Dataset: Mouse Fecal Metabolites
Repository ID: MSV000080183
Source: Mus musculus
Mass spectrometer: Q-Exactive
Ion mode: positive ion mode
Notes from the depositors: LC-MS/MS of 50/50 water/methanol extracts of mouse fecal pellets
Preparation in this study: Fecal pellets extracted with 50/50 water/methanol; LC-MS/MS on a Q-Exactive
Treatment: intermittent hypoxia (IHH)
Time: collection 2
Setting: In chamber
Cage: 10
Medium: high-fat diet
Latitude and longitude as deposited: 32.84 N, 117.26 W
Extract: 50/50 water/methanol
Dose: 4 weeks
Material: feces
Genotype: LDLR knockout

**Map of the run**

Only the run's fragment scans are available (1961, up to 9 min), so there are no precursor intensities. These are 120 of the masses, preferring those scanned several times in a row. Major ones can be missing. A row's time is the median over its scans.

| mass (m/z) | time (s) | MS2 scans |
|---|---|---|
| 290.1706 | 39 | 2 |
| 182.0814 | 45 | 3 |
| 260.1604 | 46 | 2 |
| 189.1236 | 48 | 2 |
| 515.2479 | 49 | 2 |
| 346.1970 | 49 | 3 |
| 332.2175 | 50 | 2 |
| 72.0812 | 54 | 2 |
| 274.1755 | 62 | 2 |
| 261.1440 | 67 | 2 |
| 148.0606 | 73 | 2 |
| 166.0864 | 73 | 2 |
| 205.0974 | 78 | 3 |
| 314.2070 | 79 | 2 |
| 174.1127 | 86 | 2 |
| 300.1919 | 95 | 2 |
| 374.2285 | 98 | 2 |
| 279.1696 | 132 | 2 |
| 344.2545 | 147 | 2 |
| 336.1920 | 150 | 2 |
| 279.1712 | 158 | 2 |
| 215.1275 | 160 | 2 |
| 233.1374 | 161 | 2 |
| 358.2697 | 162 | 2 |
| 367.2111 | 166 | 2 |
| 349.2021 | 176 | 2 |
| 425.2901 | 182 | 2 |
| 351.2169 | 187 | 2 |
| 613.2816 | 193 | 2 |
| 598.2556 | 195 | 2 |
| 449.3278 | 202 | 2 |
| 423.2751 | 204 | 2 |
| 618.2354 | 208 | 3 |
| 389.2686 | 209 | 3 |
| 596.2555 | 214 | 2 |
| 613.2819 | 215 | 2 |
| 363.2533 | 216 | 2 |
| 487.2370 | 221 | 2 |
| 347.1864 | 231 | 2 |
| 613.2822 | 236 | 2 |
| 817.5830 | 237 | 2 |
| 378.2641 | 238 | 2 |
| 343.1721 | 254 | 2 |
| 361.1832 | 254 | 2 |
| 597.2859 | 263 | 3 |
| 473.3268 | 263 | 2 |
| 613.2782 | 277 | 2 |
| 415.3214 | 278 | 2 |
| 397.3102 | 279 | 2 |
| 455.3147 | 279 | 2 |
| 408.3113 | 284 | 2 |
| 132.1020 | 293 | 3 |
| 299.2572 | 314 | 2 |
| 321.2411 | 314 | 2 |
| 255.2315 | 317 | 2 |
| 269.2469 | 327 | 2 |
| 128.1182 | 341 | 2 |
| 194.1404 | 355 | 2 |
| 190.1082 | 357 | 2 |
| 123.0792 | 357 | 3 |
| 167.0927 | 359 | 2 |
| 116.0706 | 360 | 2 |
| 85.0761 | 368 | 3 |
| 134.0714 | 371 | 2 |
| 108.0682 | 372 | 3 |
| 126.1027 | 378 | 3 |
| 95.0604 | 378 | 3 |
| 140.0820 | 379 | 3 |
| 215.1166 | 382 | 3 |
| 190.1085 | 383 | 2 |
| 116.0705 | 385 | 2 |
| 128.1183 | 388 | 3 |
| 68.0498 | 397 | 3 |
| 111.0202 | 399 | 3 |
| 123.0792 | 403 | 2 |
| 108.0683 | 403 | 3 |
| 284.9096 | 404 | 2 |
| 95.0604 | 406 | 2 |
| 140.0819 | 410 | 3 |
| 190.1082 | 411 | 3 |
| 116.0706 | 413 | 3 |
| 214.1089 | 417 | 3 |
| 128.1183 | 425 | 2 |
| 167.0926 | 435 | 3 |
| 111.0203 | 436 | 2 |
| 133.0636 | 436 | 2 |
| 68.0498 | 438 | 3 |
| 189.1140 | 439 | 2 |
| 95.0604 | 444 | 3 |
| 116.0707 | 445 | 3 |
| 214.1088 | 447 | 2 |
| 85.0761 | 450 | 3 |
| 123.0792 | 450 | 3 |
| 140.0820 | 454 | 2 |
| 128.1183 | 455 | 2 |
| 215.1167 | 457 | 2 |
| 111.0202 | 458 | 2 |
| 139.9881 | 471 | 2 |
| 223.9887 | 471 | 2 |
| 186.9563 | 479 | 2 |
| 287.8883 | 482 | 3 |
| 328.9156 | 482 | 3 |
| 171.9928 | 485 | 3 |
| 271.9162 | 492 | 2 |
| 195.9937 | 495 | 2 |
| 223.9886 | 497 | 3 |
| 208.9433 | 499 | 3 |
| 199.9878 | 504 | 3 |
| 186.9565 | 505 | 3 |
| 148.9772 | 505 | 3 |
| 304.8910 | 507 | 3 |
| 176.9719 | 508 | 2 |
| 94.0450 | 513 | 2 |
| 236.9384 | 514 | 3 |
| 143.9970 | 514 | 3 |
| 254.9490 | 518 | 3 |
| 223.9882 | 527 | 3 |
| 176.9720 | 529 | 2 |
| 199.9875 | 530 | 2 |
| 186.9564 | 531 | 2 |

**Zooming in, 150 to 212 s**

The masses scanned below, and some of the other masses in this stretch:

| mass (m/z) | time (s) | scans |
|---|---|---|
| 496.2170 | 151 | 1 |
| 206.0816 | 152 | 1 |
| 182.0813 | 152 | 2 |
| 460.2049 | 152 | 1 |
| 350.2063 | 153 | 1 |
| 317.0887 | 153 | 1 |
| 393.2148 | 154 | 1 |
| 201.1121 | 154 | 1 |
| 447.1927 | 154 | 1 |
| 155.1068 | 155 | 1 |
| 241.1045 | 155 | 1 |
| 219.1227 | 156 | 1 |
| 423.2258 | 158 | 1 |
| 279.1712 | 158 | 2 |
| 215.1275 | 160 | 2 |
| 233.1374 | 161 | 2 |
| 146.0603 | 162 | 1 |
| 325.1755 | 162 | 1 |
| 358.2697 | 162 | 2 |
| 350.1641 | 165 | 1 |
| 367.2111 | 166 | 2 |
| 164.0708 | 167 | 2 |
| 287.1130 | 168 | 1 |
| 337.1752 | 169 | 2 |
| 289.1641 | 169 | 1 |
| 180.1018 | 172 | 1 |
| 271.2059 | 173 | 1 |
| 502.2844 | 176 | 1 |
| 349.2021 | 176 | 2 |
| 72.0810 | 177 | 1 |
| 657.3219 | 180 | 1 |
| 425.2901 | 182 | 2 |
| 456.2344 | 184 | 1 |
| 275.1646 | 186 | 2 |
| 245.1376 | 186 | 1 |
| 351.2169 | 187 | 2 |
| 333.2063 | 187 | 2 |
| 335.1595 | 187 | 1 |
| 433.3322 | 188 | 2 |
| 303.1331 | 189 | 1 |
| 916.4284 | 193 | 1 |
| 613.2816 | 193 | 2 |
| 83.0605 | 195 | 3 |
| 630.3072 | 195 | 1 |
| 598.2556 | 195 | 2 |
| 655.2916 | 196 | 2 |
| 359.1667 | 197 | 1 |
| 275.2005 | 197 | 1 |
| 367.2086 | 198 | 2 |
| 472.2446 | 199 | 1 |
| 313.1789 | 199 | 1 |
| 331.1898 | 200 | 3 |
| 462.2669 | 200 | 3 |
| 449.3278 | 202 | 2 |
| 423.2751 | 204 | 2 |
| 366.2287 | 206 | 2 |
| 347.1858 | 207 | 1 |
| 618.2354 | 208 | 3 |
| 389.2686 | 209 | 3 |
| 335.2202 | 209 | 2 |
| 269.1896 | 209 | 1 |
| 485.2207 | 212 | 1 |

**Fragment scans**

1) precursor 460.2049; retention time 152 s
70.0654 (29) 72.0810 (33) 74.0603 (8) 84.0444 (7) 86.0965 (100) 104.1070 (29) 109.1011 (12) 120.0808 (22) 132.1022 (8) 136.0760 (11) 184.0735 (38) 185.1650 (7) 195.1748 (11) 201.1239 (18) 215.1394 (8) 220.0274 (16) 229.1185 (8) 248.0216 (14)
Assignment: Low-mass fragments fit 120.0808 C8H10N+, 109.1011 C8H13+, 104.1070 C5H14NO+, 86.0965 C5H12N+, 84.0444 C4H6NO+, 74.0603 C3H8NO+, 72.0810 C4H10N+, 70.0654 C4H8N+. Commonly read as 120.0808 (phenylalanine immonium), 104.1070 (choline), 70.0654 (proline immonium), though other structures fit. No formula scored well. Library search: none.

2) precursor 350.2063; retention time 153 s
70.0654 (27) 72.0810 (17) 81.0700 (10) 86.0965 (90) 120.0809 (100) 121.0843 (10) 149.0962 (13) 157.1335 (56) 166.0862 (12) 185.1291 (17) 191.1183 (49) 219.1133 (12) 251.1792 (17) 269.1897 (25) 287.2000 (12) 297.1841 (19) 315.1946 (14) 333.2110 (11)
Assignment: C18H28N3O4+; most likely C18H27N3O4 as [M+H]+. No structure assigned. Confidence 0.96. Likely class: Polypeptides.
Fragment ions:
- 70.0654 = C4H8N+
- 72.0810 = C4H10N+
- 81.0700 = C6H9+
- 86.0965 = C5H12N+
- 120.0809 = C8H10N+
- 149.0962 = C10H13O+
- 157.1335 = C8H17N2O+
- 166.0862 = C9H12NO2+
- 185.1291 = C9H17N2O2+
- 191.1183 = C11H15N2O+
- 219.1133 = C12H15N2O2+
- 269.1897 = C17H23N3+•
- 287.2000 = C17H25N3O+•
- 297.1841 = C18H23N3O+•
- 315.1946 = C18H25N3O2+•
Chance of each structure for C18H27N3O4 [M+H]+:
- Ala-Ile-Phe, CCC(C)C(NC(=O)C(C)N)C(=O)NC(Cc1ccccc1)C(=O)O, p=0.08
- Leu-Ala-Phe, CC(C)CC(N)C(=O)NC(C)C(=O)NC(Cc1ccccc1)C(=O)O, p=0.05
- not listed, p=0.87

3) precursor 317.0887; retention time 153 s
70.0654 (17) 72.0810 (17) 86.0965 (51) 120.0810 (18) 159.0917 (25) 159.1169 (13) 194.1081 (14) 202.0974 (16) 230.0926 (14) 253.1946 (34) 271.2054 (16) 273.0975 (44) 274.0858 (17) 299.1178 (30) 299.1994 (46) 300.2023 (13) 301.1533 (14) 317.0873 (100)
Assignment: Ion formula probably C14H13N4O5+. The call may need more than this one scan.

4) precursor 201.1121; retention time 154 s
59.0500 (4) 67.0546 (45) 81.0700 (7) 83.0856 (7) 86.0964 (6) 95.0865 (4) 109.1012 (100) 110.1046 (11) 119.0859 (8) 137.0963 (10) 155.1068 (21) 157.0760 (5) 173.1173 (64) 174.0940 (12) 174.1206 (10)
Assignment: Tentatively Camphoric acid, CC1(C(=O)O)CCC(C(=O)O)C1(C)C (C10H16O4, [M+H]+). Confidence 0.62.
Fragment ions:
- 59.0500 = C3H7O+
- 67.0546 = C5H7+
- 81.0700 = C6H9+
- 83.0856 = C6H11+
- 95.0865 = C7H11+
- 109.1012 = C8H13+ loss of C2H4O4
- 119.0859 = C9H11+
- 137.0963 = C9H13O+ loss of CH2O2 + H2O
- 155.1068 = C9H15O2+ loss of CH2O2
- 173.1173 = C9H17O3+ loss of CO
Chance of each structure for C10H16O4 [M+H]+:
- Camphoric acid, CC1(C(=O)O)CCC(C(=O)O)C1(C)C, p=0.62
- not listed, p=0.38

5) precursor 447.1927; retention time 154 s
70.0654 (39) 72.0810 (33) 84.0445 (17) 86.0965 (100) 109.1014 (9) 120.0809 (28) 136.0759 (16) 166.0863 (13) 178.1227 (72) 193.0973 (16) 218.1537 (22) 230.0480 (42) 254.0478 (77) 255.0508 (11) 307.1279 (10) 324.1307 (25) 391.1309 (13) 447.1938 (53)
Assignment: Losses from the precursor: C4H8 to 391.1309. Low-mass fragments fit 120.0809 C8H10N+, 109.1014 C8H13+, 86.0965 C5H12N+, 84.0445 C4H6NO+, 72.0810 C4H10N+, 70.0654 C4H8N+. Commonly read as 120.0809 (phenylalanine immonium), 86.0965 (leucine or isoleucine immonium), 84.0445 (glutamate or glutamine fragment), though other structures fit. No formula scored well. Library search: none.

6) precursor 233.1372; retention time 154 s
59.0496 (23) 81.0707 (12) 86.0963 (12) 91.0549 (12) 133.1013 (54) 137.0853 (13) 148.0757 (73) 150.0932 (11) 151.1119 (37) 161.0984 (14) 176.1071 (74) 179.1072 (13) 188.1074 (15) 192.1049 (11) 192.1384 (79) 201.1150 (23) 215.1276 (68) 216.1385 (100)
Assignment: Losses from the precursor: H2O to 215.1276. Low-mass fragments fit 133.1013 C10H13+, 91.0549 C7H7+, 86.0963 C5H12N+, 81.0707 C6H9+, 59.0496 C3H7O+. No formula scored well. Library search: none.

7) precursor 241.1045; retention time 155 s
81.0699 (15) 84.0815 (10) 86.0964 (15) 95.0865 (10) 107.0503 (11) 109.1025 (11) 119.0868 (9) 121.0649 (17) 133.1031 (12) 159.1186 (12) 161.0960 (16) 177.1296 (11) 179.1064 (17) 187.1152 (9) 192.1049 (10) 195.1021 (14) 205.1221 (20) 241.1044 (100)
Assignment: Low-mass fragments fit 95.0865 C7H11+, 86.0964 C5H12N+, 81.0699 C6H9+. Commonly read as 86.0964 (leucine or isoleucine immonium), though other structures fit. No formula scored well. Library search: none.

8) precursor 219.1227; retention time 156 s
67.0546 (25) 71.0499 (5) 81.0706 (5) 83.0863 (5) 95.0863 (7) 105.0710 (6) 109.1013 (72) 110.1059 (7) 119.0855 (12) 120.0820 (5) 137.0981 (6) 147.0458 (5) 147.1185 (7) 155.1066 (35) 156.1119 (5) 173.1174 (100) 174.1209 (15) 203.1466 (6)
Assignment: Tentatively 2-Hydroxydecanedioic acid, O=C(O)CCCCCCCC(O)C(=O)O (C10H18O5, [M+H]+). Confidence 0.56.
Fragment ions:
- 67.0546 = C5H7+
- 71.0499 = C4H7O+
- 81.0706 = C6H9+
- 83.0863 = C6H11+
- 95.0863 = C7H11+
- 105.0710 = C8H9+
- 109.1013 = C8H13+
- 119.0855 = C9H11+
- 155.1066 = C9H15O2+ loss of CH2O2 + H2O
- 173.1174 = C9H17O3+ loss of CH2O2
Chance of each structure for C10H18O5 [M+H]+:
- 2-Hydroxydecanedioic acid, O=C(O)CCCCCCCC(O)C(=O)O, p=0.56
- not listed, p=0.44

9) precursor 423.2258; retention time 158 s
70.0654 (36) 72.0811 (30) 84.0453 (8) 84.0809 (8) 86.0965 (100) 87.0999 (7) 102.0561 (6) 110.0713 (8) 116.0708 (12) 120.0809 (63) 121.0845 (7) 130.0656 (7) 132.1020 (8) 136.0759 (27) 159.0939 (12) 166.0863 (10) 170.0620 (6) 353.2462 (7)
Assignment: C20H31N4O6+; most likely C20H30N4O6 as [M+H]+. No structure assigned. This scan alone may not settle the call. Confidence 0.82.
Fragment ions:
- 70.0654 = C4H8N+
- 72.0811 = C4H10N+
- 84.0453 = C4H6NO+
- 84.0809 = C5H10N+
- 86.0965 = C5H12N+
- 102.0561 = C4H8NO2+
- 110.0713 = C5H8N3+
- 116.0708 = C5H10NO2+
- 120.0809 = C8H10N+
- 130.0656 = C9H8N+
- 132.1020 = C6H14NO2+
- 136.0759 = C8H10NO+
- 166.0863 = C9H12NO2+

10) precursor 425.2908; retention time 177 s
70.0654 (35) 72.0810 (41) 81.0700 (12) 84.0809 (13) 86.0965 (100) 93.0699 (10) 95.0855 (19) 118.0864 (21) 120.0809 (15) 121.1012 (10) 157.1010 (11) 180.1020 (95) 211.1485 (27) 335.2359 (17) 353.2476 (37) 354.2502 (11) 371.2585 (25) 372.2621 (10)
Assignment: Losses from the precursor: 3 H2O to 371.2585. Low-mass fragments fit 157.1010 C12H13+, 121.1012 C9H13+, 120.0809 C8H10N+, 118.0864 C5H12NO2+, 95.0855 C7H11+, 93.0699 C7H9+, 86.0965 C5H12N+, 84.0809 C5H10N+, 81.0700 C6H9+, 72.0810 C4H10N+, 70.0654 C4H8N+. Commonly read as 86.0965 (leucine or isoleucine immonium), 70.0654 (proline immonium), though other structures fit. No formula scored well. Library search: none.

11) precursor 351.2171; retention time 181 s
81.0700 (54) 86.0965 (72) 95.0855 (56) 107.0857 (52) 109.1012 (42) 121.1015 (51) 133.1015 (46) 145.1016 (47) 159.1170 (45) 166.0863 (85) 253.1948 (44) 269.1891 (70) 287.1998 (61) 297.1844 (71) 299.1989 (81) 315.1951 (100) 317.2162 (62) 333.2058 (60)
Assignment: Losses from the precursor: H2O to 333.2058, 2 H2O to 315.1951, 3 H2O to 297.1844, CH2O2 + H2O to 287.1998. Low-mass fragments fit 159.1170 C12H15+, 145.1016 C11H13+, 133.1015 C10H13+, 121.1015 C9H13+, 109.1012 C8H13+, 107.0857 C8H11+, 95.0855 C7H11+, 86.0965 C5H12N+, 81.0700 C6H9+. Commonly read as 86.0965 (leucine or isoleucine immonium), though other structures fit. No formula scored well. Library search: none.

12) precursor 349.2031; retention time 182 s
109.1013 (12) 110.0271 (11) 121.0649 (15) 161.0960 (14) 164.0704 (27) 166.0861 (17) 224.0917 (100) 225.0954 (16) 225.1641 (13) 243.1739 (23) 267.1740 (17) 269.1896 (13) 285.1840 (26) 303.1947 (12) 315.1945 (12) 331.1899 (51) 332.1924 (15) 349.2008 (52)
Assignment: Ion formula probably C20H29O5+. Confidence 0.80.
Fragment ions:
- 109.1013 = C8H13+
- 121.0649 = C8H9O+
- 161.0960 = C11H13O+
- 225.1641 = C17H21+
- 243.1739 = C17H23O+
- 267.1740 = C19H23O+
- 269.1896 = C19H25O+ loss of CH4O4
- 285.1840 = C19H25O2+ loss of CH2O2 + H2O
- 303.1947 = C19H27O3+ loss of CH2O2
- 331.1899 = C20H27O4+ loss of H2O
- 349.2008 = precursor

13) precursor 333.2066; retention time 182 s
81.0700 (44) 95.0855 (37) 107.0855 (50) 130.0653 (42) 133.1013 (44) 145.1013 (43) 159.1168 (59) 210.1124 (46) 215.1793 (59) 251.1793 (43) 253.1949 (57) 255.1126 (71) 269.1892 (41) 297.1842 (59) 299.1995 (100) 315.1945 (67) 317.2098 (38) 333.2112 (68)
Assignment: Losses from the precursor: 2 H2O to 297.1842. Low-mass fragments fit 159.1168 C12H15+, 145.1013 C11H13+, 133.1013 C10H13+, 130.0653 C9H8N+, 107.0855 C8H11+, 95.0855 C7H11+, 81.0700 C6H9+. Commonly read as 130.0653 (indole methylene), though other structures fit. No formula scored well. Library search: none.

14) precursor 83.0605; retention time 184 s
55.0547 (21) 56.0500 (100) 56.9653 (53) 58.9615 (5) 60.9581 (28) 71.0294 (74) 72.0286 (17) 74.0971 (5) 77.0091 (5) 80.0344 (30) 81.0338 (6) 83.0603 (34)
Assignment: Ion formula C4H7N2+; adduct and structure open. This scan alone may not settle the call. Some main peaks are unassigned, so the spectrum may be mixed.

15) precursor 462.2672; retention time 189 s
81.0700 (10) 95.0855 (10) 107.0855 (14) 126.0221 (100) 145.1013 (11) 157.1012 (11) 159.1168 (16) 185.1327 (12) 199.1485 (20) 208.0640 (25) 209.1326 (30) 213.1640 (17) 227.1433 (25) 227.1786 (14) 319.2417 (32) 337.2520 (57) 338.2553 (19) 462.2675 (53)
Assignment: Ion formula probably C26H40NO4S+. Confidence 0.64.
Fragment ions:
- 81.0700 = C6H9+
- 95.0855 = C7H11+
- 107.0855 = C8H11+
- 126.0221 = C2H8NO3S+
- 145.1013 = C11H13+
- 157.1012 = C12H13+
- 159.1168 = C12H15+
- 185.1327 = C14H17+
- 199.1485 = C15H19+
- 208.0640 = C7H14NO4S+
- 209.1326 = C16H17+
- 213.1640 = C16H21+
- 227.1433 = C16H19O+
- 227.1786 = C17H23+
- 319.2417 = C24H31+
- 337.2520 = C24H33O+
- 462.2675 = precursor

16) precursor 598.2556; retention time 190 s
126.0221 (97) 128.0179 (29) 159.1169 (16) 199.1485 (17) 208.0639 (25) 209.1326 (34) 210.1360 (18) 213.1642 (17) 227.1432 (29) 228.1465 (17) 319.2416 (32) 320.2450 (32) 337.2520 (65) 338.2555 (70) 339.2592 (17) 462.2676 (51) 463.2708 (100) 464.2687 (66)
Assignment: Low-mass fragments fit 159.1169 C12H15+. No formula scored well. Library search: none.

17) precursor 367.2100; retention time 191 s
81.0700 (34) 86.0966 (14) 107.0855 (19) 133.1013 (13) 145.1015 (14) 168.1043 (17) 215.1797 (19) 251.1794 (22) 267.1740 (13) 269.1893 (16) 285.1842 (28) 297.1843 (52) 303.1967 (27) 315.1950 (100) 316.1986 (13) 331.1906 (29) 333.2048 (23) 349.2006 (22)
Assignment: Losses from the precursor: H2O to 349.2006, 2 H2O to 331.1906. Low-mass fragments fit 145.1015 C11H13+, 133.1013 C10H13+, 107.0855 C8H11+, 86.0966 C5H12N+, 81.0700 C6H9+. No formula scored well. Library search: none.

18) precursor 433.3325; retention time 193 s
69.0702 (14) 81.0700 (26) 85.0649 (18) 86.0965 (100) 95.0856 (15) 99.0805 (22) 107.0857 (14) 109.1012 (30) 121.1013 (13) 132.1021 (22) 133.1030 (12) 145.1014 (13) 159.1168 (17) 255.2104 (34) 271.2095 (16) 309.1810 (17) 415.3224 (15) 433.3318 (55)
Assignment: Losses from the precursor: H2O to 415.3224. Low-mass fragments fit 159.1168 C12H15+, 145.1014 C11H13+, 121.1013 C9H13+, 109.1012 C8H13+, 107.0857 C8H11+, 95.0856 C7H11+, 86.0965 C5H12N+, 81.0700 C6H9+, 69.0702 C5H9+. Commonly read as 86.0965 (leucine or isoleucine immonium), though other structures fit. No formula scored well. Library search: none.

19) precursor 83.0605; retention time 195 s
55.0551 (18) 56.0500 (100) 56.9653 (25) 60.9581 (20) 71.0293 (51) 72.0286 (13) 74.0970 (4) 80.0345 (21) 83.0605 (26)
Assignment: Ion formula C4H7N2+; adduct and structure open. This scan alone may not settle the call.

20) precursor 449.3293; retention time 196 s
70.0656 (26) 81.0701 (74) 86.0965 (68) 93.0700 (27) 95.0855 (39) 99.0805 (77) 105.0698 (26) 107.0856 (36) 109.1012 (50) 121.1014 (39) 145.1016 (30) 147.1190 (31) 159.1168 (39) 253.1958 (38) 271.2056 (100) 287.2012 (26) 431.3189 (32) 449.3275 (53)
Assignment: Losses from the precursor: H2O to 431.3189. Low-mass fragments fit 159.1168 C12H15+, 145.1016 C11H13+, 121.1014 C9H13+, 109.1012 C8H13+, 107.0856 C8H11+, 105.0698 C8H9+, 95.0855 C7H11+, 93.0700 C7H9+, 86.0965 C5H12N+, 81.0701 C6H9+, 70.0656 C4H8N+. Commonly read as 86.0965 (leucine or isoleucine immonium), 70.0656 (proline immonium), though other structures fit. Candidate ion formulas, none certain: C26H46N2O2P+ 0.11. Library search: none.

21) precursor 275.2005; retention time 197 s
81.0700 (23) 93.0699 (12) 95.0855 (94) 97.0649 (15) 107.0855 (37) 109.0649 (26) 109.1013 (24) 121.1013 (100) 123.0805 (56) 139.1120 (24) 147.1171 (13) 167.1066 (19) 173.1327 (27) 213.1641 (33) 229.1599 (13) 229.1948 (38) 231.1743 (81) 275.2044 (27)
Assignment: Ion formula C18H27O2+; adduct and structure open. Confidence 1.00.
Fragment ions:
- 81.0700 = C6H9+
- 93.0699 = C7H9+
- 95.0855 = C7H11+
- 97.0649 = C6H9O+
- 107.0855 = C8H11+
- 109.0649 = C7H9O+
- 109.1013 = C8H13+
- 121.1013 = C9H13+
- 123.0805 = C8H11O+
- 139.1120 = C9H15O+
- 147.1171 = C11H15+
- 167.1066 = C10H15O2+
- 173.1327 = C13H17+
- 213.1641 = C16H21+ loss of C2H6O2
- 229.1599 = C16H21O+ loss of C2H6O
- 229.1948 = C17H25+ loss of CH2O2
- 231.1743 = C16H23O+ loss of C2H4O

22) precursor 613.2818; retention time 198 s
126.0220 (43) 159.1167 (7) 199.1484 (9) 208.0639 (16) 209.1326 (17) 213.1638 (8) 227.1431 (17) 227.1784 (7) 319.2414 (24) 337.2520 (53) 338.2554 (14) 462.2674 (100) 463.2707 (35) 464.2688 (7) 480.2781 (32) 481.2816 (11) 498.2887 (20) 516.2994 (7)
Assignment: [M+NH4]+ of C26H45NO10S2; a weak lead is 3-Sulfocholyltaurine, CC(CCC(=O)NCCS(=O)(=O)O)C1CCC2C3C(O)CC4CC(OS(=O)(=O)O)CCC4(C)C3CC(O)C12C or something close to it. Confidence 0.52. Likely class: Steroids and steroid derivatives.
Fragment ions:
- 126.0220 = C2H8NO3S+
- 159.1167 = C12H15+
- 199.1484 = C15H19+
- 208.0639 = C7H14NO4S+
- 213.1638 = C16H21+
- 227.1431 = C16H19O+
- 227.1784 = C17H23+
- 462.2674 = C22H40NO9+
- 464.2688 = C22H42NO7S+
- 498.2887 = C23H48NO6S2+
- 516.2994 = C26H46NO7S+ loss of H3NO3S
Chance of each structure for C26H45NO10S2 [M+NH4]+:
- 3-Sulfocholyltaurine, CC(CCC(=O)NCCS(=O)(=O)O)C1CCC2C3C(O)CC4CC(OS(=O)(=O)O)CCC4(C)C3CC(O)C12C, p=0.28
- CC(CCC(=O)NCCS(=O)(=O)O)C1CCC2C3C(OS(=O)(=O)O)CC4CC(O)CCC4(C)C3CC(O)C12C, p=0.14
- CC(CCC(=O)NCCS(=O)(=O)O)C1CCC2C3C(O)CC4CC(O)CCC4(C)C3CC(OS(=O)(=O)O)C12C (in silico), p=0.03
- not listed, p=0.55

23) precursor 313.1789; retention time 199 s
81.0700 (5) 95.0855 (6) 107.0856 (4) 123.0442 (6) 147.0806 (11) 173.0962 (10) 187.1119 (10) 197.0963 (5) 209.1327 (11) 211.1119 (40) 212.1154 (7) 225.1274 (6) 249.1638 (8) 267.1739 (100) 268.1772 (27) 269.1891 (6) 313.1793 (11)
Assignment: Ion formula C20H25O3+; adduct and structure open. Confidence 1.00.
Fragment ions:
- 81.0700 = C6H9+
- 95.0855 = C7H11+
- 107.0856 = C8H11+
- 123.0442 = C7H7O2+
- 147.0806 = C10H11O+
- 173.0962 = C12H13O+
- 187.1119 = C13H15O+
- 197.0963 = C14H13O+
- 209.1327 = C16H17+
- 211.1119 = C15H15O+
- 225.1274 = C16H17O+ loss of C4H8O2
- 249.1638 = C19H21+ loss of CH2O2 + H2O
- 267.1739 = C19H23O+ loss of CH2O2
- 269.1891 = C19H25O+ loss of CO2
- 313.1793 = precursor

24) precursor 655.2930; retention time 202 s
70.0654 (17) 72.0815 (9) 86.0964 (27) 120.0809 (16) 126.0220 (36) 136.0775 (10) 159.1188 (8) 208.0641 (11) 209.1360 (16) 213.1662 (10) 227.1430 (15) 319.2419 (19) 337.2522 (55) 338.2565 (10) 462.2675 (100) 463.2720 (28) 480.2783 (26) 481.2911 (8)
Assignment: C28H51N2O11S2+; most likely C28H47NO11S2 as [M+NH4]+. No structure assigned. Confidence 0.75.
Fragment ions:
- 70.0654 = C4H8N+
- 72.0815 = C4H10N+
- 86.0964 = C5H12N+
- 120.0809 = C8H10N+
- 126.0220 = C2H8NO3S+
- 208.0641 = C7H14NO4S+
- 209.1360 = C13H21S+
- 213.1662 = C13H25S+
- 227.1430 = C16H19O+

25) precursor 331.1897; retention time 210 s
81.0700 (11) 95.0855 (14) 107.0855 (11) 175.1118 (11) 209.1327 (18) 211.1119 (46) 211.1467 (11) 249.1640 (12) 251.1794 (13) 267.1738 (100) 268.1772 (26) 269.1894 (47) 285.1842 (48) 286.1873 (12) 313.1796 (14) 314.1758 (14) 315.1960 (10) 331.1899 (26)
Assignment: Ion formula C20H27O4+; adduct and structure open. Confidence 1.00.
Fragment ions:
- 81.0700 = C6H9+
- 95.0855 = C7H11+
- 107.0855 = C8H11+
- 175.1118 = C12H15O+
- 209.1327 = C16H17+
- 211.1119 = C15H15O+
- 249.1640 = C19H21+
- 251.1794 = C19H23+ loss of CH4O4
- 267.1738 = C19H23O+ loss of CH2O2 + H2O
- 269.1894 = C19H25O+ loss of CH2O3
- 285.1842 = C19H25O2+ loss of CH2O2
- 313.1796 = C20H25O3+ loss of H2O
- 331.1899 = precursor

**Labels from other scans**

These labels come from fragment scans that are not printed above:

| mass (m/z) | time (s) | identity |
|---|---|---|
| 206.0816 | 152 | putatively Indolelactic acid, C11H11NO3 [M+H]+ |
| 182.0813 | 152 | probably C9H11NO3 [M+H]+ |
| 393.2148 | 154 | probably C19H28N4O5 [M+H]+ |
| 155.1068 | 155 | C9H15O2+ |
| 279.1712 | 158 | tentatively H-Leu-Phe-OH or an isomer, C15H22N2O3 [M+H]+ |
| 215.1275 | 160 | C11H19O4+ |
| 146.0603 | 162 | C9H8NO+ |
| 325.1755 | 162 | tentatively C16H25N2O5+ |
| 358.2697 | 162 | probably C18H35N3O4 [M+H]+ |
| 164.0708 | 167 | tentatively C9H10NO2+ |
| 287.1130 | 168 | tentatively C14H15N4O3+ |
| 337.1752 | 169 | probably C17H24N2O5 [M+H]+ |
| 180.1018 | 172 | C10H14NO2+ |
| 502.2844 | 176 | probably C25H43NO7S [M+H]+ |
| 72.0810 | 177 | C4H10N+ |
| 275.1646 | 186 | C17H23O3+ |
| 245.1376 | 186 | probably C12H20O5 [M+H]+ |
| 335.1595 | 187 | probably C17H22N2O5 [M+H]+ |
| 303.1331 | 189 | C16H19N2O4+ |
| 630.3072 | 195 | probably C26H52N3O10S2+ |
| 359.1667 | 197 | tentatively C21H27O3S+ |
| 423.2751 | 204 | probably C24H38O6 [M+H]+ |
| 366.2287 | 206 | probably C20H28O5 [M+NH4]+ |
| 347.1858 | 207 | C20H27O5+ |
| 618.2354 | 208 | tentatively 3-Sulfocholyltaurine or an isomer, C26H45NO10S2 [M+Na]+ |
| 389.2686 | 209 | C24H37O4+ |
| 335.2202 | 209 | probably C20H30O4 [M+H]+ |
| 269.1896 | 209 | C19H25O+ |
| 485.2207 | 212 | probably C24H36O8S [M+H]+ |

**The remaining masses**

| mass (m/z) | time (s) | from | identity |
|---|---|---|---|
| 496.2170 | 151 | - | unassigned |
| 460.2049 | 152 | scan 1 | unassigned |
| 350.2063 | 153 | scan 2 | probably C18H27N3O4 [M+H]+ |
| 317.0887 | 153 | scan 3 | tentatively C14H13N4O5+ |
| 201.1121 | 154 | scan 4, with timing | tentatively Camphoric acid, C10H16O4 [M+H]+, though it may just be [M+H-H2O]+ of the molecule that gives 219.1227 (tentatively 2-Hydroxydecanedioic acid) |
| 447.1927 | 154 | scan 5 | unassigned |
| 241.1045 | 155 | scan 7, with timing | probably [M+Na]+ of the molecule that gives 219.1227 (tentatively 2-Hydroxydecanedioic acid) |
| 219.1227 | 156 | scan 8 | tentatively 2-Hydroxydecanedioic acid, C10H18O5 [M+H]+ |
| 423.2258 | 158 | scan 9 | probably C20H30N4O6 [M+H]+ |
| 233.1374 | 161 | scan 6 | unassigned |
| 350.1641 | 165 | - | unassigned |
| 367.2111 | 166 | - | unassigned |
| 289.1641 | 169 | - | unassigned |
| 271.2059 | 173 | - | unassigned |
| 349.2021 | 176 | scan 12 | tentatively C20H29O5+ |
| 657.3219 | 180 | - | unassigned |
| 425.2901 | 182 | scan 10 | unassigned |
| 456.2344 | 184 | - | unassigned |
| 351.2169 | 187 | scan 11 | unassigned |
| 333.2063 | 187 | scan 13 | unassigned |
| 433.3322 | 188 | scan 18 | unassigned |
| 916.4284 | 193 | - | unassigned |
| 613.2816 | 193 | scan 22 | tentatively 3-Sulfocholyltaurine or an isomer, C26H45NO10S2 [M+NH4]+ |
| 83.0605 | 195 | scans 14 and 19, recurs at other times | probably C4H7N2+ (the spectrum may be mixed) (perhaps background, or a peak's tail) |
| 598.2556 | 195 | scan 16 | unassigned |
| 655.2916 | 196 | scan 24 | probably C28H47NO11S2 [M+NH4]+ |
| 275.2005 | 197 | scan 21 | C18H27O2+ |
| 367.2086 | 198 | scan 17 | unassigned |
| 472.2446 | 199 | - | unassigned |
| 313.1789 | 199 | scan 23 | C20H25O3+ |
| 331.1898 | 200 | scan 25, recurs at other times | C20H27O4+ (perhaps background, or a peak's tail) |
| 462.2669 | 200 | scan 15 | tentatively C26H40NO4S+ |
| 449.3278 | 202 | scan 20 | unassigned |

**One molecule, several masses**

- At 156 s, 2 masses probably come from one molecule, tentatively 2-Hydroxydecanedioic acid (C10H18O5): 219.1227 [M+H]+ and 241.1045 [M+Na]+.